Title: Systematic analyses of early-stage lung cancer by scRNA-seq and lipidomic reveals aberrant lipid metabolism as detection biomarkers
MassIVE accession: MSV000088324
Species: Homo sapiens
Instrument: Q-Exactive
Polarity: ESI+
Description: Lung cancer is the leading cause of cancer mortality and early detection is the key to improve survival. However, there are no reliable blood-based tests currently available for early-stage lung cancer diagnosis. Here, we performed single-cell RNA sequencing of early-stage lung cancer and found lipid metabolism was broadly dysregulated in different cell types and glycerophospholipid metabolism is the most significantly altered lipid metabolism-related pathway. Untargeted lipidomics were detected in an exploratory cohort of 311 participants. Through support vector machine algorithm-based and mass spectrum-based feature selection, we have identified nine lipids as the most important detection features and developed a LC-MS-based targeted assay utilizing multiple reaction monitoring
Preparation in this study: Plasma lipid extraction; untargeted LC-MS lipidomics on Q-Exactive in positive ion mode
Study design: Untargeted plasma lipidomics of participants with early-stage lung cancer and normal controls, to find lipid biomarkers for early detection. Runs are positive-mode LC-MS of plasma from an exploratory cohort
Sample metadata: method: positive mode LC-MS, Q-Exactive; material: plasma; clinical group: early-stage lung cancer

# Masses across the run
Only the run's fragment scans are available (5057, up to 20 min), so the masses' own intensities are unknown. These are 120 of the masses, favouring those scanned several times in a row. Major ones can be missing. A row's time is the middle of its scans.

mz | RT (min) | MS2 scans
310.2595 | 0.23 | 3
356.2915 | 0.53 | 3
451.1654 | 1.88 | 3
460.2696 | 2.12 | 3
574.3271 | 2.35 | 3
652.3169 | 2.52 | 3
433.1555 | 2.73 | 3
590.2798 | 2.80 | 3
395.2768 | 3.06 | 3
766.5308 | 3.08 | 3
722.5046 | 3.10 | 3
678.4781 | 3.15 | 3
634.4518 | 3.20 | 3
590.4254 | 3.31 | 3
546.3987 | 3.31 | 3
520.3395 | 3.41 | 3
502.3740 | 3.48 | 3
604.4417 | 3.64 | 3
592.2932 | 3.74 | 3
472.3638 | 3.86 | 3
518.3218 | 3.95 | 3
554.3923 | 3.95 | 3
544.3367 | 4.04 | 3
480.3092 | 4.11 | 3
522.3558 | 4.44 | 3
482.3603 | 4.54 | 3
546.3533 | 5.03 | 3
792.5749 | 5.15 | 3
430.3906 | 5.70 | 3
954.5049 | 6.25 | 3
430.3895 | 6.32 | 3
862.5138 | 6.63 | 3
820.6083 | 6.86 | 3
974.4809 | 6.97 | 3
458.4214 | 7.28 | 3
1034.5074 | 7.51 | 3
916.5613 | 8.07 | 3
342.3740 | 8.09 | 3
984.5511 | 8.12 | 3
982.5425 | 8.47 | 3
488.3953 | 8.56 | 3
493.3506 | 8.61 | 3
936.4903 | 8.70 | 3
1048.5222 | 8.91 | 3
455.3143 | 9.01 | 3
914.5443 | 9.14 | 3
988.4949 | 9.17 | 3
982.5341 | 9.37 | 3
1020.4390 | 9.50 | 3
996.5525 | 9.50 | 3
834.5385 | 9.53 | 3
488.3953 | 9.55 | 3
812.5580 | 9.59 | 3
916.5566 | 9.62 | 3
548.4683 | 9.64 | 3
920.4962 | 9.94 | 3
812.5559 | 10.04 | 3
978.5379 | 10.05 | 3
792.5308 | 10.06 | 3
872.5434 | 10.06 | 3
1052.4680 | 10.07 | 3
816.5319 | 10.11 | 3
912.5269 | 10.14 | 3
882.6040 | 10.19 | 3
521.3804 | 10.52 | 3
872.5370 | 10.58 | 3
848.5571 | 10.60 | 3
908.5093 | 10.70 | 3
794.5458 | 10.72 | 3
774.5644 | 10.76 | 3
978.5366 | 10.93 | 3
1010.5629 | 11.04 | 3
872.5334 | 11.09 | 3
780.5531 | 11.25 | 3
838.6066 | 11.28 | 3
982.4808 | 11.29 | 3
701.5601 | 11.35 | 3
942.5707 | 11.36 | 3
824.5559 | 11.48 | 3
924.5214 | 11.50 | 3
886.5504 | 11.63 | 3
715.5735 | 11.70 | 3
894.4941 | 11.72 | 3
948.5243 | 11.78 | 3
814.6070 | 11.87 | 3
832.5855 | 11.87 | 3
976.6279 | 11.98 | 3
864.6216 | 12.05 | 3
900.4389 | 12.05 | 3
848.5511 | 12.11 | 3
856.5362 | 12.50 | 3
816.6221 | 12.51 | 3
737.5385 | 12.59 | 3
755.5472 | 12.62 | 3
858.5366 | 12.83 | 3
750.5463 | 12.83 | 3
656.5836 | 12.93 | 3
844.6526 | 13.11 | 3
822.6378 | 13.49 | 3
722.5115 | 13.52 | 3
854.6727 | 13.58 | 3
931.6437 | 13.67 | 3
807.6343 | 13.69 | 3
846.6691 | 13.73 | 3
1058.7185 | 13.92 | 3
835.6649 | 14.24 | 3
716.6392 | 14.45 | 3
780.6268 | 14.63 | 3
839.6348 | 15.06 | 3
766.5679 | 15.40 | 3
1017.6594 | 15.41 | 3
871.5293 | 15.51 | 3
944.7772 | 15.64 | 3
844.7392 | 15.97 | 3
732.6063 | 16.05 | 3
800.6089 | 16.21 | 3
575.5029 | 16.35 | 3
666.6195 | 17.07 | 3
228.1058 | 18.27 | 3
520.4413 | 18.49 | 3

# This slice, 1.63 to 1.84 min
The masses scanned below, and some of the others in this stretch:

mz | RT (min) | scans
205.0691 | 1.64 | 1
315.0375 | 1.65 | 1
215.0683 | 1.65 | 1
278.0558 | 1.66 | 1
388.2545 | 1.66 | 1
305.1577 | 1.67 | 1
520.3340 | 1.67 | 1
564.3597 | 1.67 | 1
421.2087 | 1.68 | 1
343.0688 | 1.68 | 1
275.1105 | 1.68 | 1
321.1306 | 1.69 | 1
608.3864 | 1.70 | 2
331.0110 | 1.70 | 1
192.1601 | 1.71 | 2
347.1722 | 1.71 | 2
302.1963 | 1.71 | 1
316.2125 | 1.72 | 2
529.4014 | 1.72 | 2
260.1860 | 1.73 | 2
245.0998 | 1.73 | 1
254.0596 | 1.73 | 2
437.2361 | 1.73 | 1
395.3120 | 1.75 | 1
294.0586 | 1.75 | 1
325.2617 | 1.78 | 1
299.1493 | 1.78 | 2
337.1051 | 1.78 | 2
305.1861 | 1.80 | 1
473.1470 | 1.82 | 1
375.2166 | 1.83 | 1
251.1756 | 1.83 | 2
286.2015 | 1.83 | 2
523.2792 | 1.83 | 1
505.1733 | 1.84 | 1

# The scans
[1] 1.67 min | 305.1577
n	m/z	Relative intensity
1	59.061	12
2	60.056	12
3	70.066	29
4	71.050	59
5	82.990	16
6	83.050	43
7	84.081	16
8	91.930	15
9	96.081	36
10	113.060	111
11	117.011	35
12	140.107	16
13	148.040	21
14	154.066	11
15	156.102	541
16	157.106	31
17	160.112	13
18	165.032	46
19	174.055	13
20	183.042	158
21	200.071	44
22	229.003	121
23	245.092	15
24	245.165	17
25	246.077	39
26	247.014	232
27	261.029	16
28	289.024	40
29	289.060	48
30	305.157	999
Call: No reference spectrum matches. No confident formula. By mass alone: 96.081 C6H10N+, 71.050 C4H7O+, 70.066 C4H8N+.

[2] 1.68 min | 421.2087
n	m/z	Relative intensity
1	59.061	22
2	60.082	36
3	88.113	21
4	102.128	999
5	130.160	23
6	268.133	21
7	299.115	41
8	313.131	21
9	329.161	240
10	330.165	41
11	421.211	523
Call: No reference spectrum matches. Tentative formulas, best first: C20H29N4O6+ 0.09. By mass alone: 102.128 C6H16N+.

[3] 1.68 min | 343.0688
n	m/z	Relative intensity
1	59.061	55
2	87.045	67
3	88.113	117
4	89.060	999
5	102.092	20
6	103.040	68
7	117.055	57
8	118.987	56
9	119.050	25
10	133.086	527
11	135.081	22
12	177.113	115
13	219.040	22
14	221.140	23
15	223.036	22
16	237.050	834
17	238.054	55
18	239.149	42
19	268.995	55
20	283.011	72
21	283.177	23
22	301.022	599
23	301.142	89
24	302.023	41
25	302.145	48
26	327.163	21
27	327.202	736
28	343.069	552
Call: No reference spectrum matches. No confident formula. Mass differences fit C3H6 to 301.022. By mass alone: 117.055 C5H9O3+, 103.040 C4H7O3+, 89.060 C4H9O2+, 88.113 C5H14N+, 87.045 C4H7O2+, 59.061 C2H7N2+.

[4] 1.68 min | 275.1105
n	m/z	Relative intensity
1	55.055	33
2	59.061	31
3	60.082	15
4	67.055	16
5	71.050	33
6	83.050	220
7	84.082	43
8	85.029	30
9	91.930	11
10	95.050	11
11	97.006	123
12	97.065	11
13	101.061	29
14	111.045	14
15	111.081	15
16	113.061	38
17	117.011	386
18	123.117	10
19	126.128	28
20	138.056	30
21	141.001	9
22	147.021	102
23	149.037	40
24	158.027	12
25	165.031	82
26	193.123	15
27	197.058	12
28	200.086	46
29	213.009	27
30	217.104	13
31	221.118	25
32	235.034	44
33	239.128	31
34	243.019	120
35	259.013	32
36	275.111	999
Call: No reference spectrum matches. No confident formula. By mass alone: 101.061 C5H9O2+, 85.029 C4H5O2+, 84.082 C5H10N+, 71.050 C4H7O+, 59.061 C2H7N2+, 55.055 C4H7+.

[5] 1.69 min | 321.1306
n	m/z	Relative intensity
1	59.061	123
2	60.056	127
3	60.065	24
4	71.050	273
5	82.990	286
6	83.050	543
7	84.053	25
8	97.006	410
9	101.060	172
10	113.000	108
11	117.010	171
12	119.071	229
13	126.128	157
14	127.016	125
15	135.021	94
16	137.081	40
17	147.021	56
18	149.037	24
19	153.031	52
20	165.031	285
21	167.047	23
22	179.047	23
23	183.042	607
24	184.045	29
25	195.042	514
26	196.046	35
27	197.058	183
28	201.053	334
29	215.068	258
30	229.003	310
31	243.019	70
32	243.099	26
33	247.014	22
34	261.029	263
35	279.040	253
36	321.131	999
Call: Ion C15H22NaO6+, likely [M+Na]+ of C15H22O6; structure open. Another ion of the same compound would help confirm this.
Peaks: m/z 71.050 C4H7O+; m/z 83.050 C5H7O+; m/z 101.060 C5H9O2+; m/z 119.071 C5H11O3+; m/z 127.016 C7H4NaO+ (C8H18O5 lost); m/z 137.081 C5H13O4+ (C10H9NaO2 lost); m/z 201.053 C10H10NaO3+ (C5H12O3 lost); m/z 215.068 C11H12NaO3+ (C4H10O3 lost); m/z 321.131 precursor

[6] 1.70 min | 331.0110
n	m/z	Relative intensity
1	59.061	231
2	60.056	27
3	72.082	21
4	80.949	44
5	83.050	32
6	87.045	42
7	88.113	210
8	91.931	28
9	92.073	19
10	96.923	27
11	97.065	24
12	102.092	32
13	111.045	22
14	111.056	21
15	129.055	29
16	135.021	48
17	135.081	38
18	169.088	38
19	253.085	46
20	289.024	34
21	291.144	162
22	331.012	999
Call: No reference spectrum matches. No confident formula. By mass alone: 111.056 C5H7N2O+, 88.113 C5H14N+, 87.045 C4H7O2+, 83.050 C5H7O+, 72.082 C4H10N+, 59.061 C2H7N2+.

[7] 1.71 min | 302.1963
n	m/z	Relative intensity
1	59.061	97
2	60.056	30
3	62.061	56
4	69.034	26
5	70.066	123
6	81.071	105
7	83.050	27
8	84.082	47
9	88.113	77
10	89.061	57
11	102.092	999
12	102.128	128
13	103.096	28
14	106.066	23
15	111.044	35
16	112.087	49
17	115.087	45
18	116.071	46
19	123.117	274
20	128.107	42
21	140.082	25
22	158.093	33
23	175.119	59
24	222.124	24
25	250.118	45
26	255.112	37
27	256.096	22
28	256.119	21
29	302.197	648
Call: Ion C15H28NO5+, likely [M+H]+ of C15H27NO5; structure open.
Peaks: m/z 62.061 C2H8NO+; m/z 70.066 C4H8N+; m/z 81.071 C6H9+; m/z 84.082 C5H10N+; m/z 88.113 C5H14N+; m/z 89.061 C4H9O2+; m/z 102.092 C5H12NO+; m/z 102.128 C6H16N+; m/z 116.071 C5H10NO2+ (C10H18O3 lost); m/z 123.117 C9H15+ (C6H13NO5 lost); m/z 128.107 C7H14NO+ (C8H14O4 lost); m/z 302.197 precursor
Candidates for C15H27NO5 [M+H]+, with the chance of each: CC1(C)CC(OC(=O)CCC(=O)O)CC(C)(C)N1CCO 0.39; CCON1C(C)(C)CC(OC(=O)CCC(=O)O)CC1(C)C 0.09; something else 0.52

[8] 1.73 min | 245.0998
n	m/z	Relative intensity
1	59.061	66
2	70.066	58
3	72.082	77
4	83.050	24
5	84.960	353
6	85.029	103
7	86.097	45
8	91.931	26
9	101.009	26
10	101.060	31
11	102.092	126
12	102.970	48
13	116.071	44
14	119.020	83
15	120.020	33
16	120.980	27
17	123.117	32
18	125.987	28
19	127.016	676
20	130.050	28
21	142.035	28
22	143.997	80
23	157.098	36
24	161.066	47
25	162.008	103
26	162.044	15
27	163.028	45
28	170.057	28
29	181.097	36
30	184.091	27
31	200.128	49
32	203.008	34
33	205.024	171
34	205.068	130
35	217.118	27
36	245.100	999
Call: Tentative composition C9H18NaO6+. This spectrum alone may not be enough to confirm it.

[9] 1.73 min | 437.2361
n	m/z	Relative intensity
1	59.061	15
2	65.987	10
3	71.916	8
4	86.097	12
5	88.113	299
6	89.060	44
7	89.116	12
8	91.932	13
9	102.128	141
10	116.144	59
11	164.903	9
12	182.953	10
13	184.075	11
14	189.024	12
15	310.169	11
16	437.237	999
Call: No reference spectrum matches. No confident formula. By mass alone: 116.144 C7H18N+, 102.128 C6H16N+, 89.060 C4H9O2+, 88.113 C5H14N+, 59.061 C2H7N2+.

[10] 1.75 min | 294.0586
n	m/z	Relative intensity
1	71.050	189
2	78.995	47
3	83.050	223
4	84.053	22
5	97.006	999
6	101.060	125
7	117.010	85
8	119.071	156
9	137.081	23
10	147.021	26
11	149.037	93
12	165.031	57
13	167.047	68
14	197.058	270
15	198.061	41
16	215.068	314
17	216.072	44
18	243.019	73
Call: Tentative composition C7H19O8P2+. The selected precursor is its M+1 isotope peak.

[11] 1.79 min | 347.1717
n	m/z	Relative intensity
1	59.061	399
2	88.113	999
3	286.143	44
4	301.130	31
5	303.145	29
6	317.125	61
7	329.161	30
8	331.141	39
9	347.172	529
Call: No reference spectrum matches. Tentative formulas, best first: C17H23N4O4+ 0.60. The first would be C17H22N4O4 as [M+H]+. Assuming C17H23N4O4+: assigned ions: 317.125 C15H17N4O4+, 88.113 C5H14N+, 59.061 C2H7N2+.

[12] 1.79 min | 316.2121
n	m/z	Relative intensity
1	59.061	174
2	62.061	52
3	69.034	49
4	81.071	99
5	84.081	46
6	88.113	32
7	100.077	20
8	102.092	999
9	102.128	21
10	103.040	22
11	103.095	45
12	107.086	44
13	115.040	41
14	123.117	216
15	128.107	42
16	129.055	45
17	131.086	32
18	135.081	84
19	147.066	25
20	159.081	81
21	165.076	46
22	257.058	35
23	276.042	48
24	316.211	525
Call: Ion C16H30NO5+, likely [M+H]+ of C16H29NO5; structure open.
Peaks: m/z 62.061 C2H8NO+; m/z 69.034 C4H5O+; m/z 81.071 C6H9+; m/z 84.081 C5H10N+; m/z 102.092 C5H12NO+; m/z 107.086 C8H11+; m/z 115.040 C5H7O3+; m/z 123.117 C9H15+ (C7H15NO5 lost); m/z 128.107 C7H14NO+ (C9H16O4 lost); m/z 129.055 C6H9O3+ (C10H21NO2 lost); m/z 135.081 C9H11O+; m/z 159.081 C11H11O+; m/z 165.076 C6H13O5+ (C10H17N lost); m/z 316.211 precursor
Candidates for C16H29NO5 [M+H]+, with the chance of each: COC(=O)CCC(=O)OCCN1C(C)(C)CC(O)CC1(C)C 0.11; CC1(C)CC(OC(=O)CCCC(=O)O)CC(C)(C)N1CCO (in silico) 0.03; COC(=O)CCC(=O)OC1CC(C)(C)N(CCO)C(C)(C)C1 (in silico) 0.03; something else 0.83

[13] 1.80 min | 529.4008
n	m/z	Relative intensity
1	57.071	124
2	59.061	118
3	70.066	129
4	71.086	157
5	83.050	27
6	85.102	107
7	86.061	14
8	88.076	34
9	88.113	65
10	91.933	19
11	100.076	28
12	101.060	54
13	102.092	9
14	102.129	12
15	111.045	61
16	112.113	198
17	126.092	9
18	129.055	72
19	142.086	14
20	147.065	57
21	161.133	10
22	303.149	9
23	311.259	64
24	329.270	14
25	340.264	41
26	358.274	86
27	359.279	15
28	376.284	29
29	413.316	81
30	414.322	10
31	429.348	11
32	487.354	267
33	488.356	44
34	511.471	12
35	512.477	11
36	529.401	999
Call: Ion C32H53N2O4+, likely [M]+ of C32H53N2O4; structure open. Likely class: Steroids and steroid derivatives.
Peaks: m/z 57.071 C4H9+; m/z 59.061 C2H7N2+; m/z 70.066 C4H8N+; m/z 71.086 C5H11+; m/z 83.050 C5H7O+; m/z 85.102 C6H13+; m/z 86.061 C4H8NO+; m/z 88.076 C4H10NO+; m/z 88.113 C5H14N+; m/z 100.076 C5H10NO+; m/z 101.060 C5H9O2+; m/z 102.129 C6H16N+; m/z 111.045 C6H7O2+; m/z 112.113 C7H14N+; m/z 129.055 C6H9O3+; m/z 142.086 C7H12NO2+; m/z 147.065 C6H11O4+; m/z 311.259 C19H35O3+; m/z 329.270 C19H37O4+; m/z 340.264 C23H34NO+ (C9H19NO3 lost); m/z 358.274 C23H36NO2+ (C9H17NO2 lost); m/z 413.316 C26H41N2O2+ (C6H12O2 lost); m/z 429.348 C27H45N2O2+ (C5H8O2 lost); m/z 487.354 C29H47N2O4+ (C3H6 lost); m/z 529.401 precursor

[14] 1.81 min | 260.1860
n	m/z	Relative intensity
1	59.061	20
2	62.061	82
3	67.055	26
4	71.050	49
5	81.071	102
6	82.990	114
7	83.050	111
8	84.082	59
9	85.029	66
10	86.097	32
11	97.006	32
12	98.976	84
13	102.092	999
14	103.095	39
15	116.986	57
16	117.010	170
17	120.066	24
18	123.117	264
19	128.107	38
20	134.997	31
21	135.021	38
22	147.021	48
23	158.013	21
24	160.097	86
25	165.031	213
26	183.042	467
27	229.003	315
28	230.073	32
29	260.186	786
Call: Tentative composition C13H26NO4+.
Peaks: m/z 62.061 C2H8NO+ (C11H18O3 lost); m/z 71.050 C4H7O+ (C9H19NO3 lost); m/z 81.071 C6H9+ (C7H17NO4 lost); m/z 83.050 C5H7O+ (C8H19NO3 lost); m/z 84.082 C5H10N+ (C8H16O4 lost); m/z 85.029 C4H5O2+ (C9H21NO2 lost); m/z 102.092 C5H12NO+ (C8H14O3 lost); m/z 123.117 C9H15+ (C4H11NO4 lost); m/z 160.097 C7H14NO3+ (C6H12O lost); m/z 260.186 precursor

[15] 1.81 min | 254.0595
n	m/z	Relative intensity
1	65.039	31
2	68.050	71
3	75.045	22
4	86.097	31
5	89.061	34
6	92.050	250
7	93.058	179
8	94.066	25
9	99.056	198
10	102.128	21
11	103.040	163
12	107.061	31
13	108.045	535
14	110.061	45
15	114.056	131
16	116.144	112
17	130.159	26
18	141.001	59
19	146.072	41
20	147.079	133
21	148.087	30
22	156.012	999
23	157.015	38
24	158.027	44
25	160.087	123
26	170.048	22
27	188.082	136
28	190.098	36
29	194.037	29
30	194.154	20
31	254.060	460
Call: Ion C10H12N3O3S+, likely [M+H]+ of C10H11N3O3S; structure open. Likely class: Benzene and substituted derivatives.
Peaks: m/z 68.050 C4H6N+ (C6H6N2O3S lost); m/z 92.050 C6H6N+ (C4H6N2O3S lost); m/z 93.058 C6H7N+•; m/z 99.056 C4H7N2O+ (C6H5NO2S lost); m/z 103.040 C4H7O3+ (C6H5N3S lost); m/z 108.045 C6H6NO+ (C4H6N2O2S lost); m/z 110.061 C6H8NO+ (C4H4N2O2S lost); m/z 114.056 C5H8NO2+ (C5H4N2OS lost); m/z 141.001 C6H5O2S+ (C4H7N3O lost); m/z 146.072 C8H8N3+ (C2H4O3S lost); m/z 147.079 C8H9N3+•; m/z 156.012 C6H6NO2S+ (C4H6N2O lost); m/z 158.027 C6H8NO2S+ (C4H4N2O lost); m/z 160.087 C9H10N3+ (CH2O3S lost); m/z 188.082 C10H10N3O+ (H2O2S lost); m/z 254.060 precursor

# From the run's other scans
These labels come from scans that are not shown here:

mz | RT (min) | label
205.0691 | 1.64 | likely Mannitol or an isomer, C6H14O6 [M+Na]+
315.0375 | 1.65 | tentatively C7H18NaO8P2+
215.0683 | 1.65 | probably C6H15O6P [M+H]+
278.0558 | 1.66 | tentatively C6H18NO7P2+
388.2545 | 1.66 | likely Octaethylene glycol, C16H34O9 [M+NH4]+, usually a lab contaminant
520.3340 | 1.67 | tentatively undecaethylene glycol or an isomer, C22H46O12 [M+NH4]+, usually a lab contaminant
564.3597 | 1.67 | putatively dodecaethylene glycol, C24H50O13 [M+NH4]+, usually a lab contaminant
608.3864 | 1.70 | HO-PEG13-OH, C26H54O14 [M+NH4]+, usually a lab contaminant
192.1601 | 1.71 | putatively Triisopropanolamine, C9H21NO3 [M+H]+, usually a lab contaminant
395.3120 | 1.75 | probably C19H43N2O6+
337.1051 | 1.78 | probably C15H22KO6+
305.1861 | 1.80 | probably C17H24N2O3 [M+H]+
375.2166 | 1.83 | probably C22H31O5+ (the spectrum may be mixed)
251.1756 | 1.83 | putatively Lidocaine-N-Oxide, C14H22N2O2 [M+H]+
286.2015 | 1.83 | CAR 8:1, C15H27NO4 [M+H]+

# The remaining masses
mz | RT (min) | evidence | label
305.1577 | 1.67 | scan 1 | unknown
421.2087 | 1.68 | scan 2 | unknown
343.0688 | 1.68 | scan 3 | unknown
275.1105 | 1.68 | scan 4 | unknown
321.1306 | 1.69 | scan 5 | probably C15H22O6 [M+Na]+
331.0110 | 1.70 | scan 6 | unknown
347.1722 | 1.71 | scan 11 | unknown
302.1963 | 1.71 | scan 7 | probably C15H27NO5 [M+H]+
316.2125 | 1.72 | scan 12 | probably C16H29NO5 [M+H]+
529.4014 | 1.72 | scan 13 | probably C32H53N2O4 [M]+
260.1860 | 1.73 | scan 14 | tentatively C13H26NO4+
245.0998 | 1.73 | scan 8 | tentatively C9H18NaO6+
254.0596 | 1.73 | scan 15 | probably C10H11N3O3S [M+H]+
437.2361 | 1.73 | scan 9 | unknown
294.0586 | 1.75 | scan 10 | perhaps an isotope peak of C7H19O8P2+
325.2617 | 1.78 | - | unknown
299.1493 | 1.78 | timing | probably [M+H]+ of the molecule that gives 321.1306 (C15H22O6)
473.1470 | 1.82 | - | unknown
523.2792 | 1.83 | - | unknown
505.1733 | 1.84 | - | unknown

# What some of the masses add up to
- At 1.69 min, 2 masses probably come from one molecule, C15H22O6: 321.1306 [M+Na]+ and 299.1493 [M+H]+.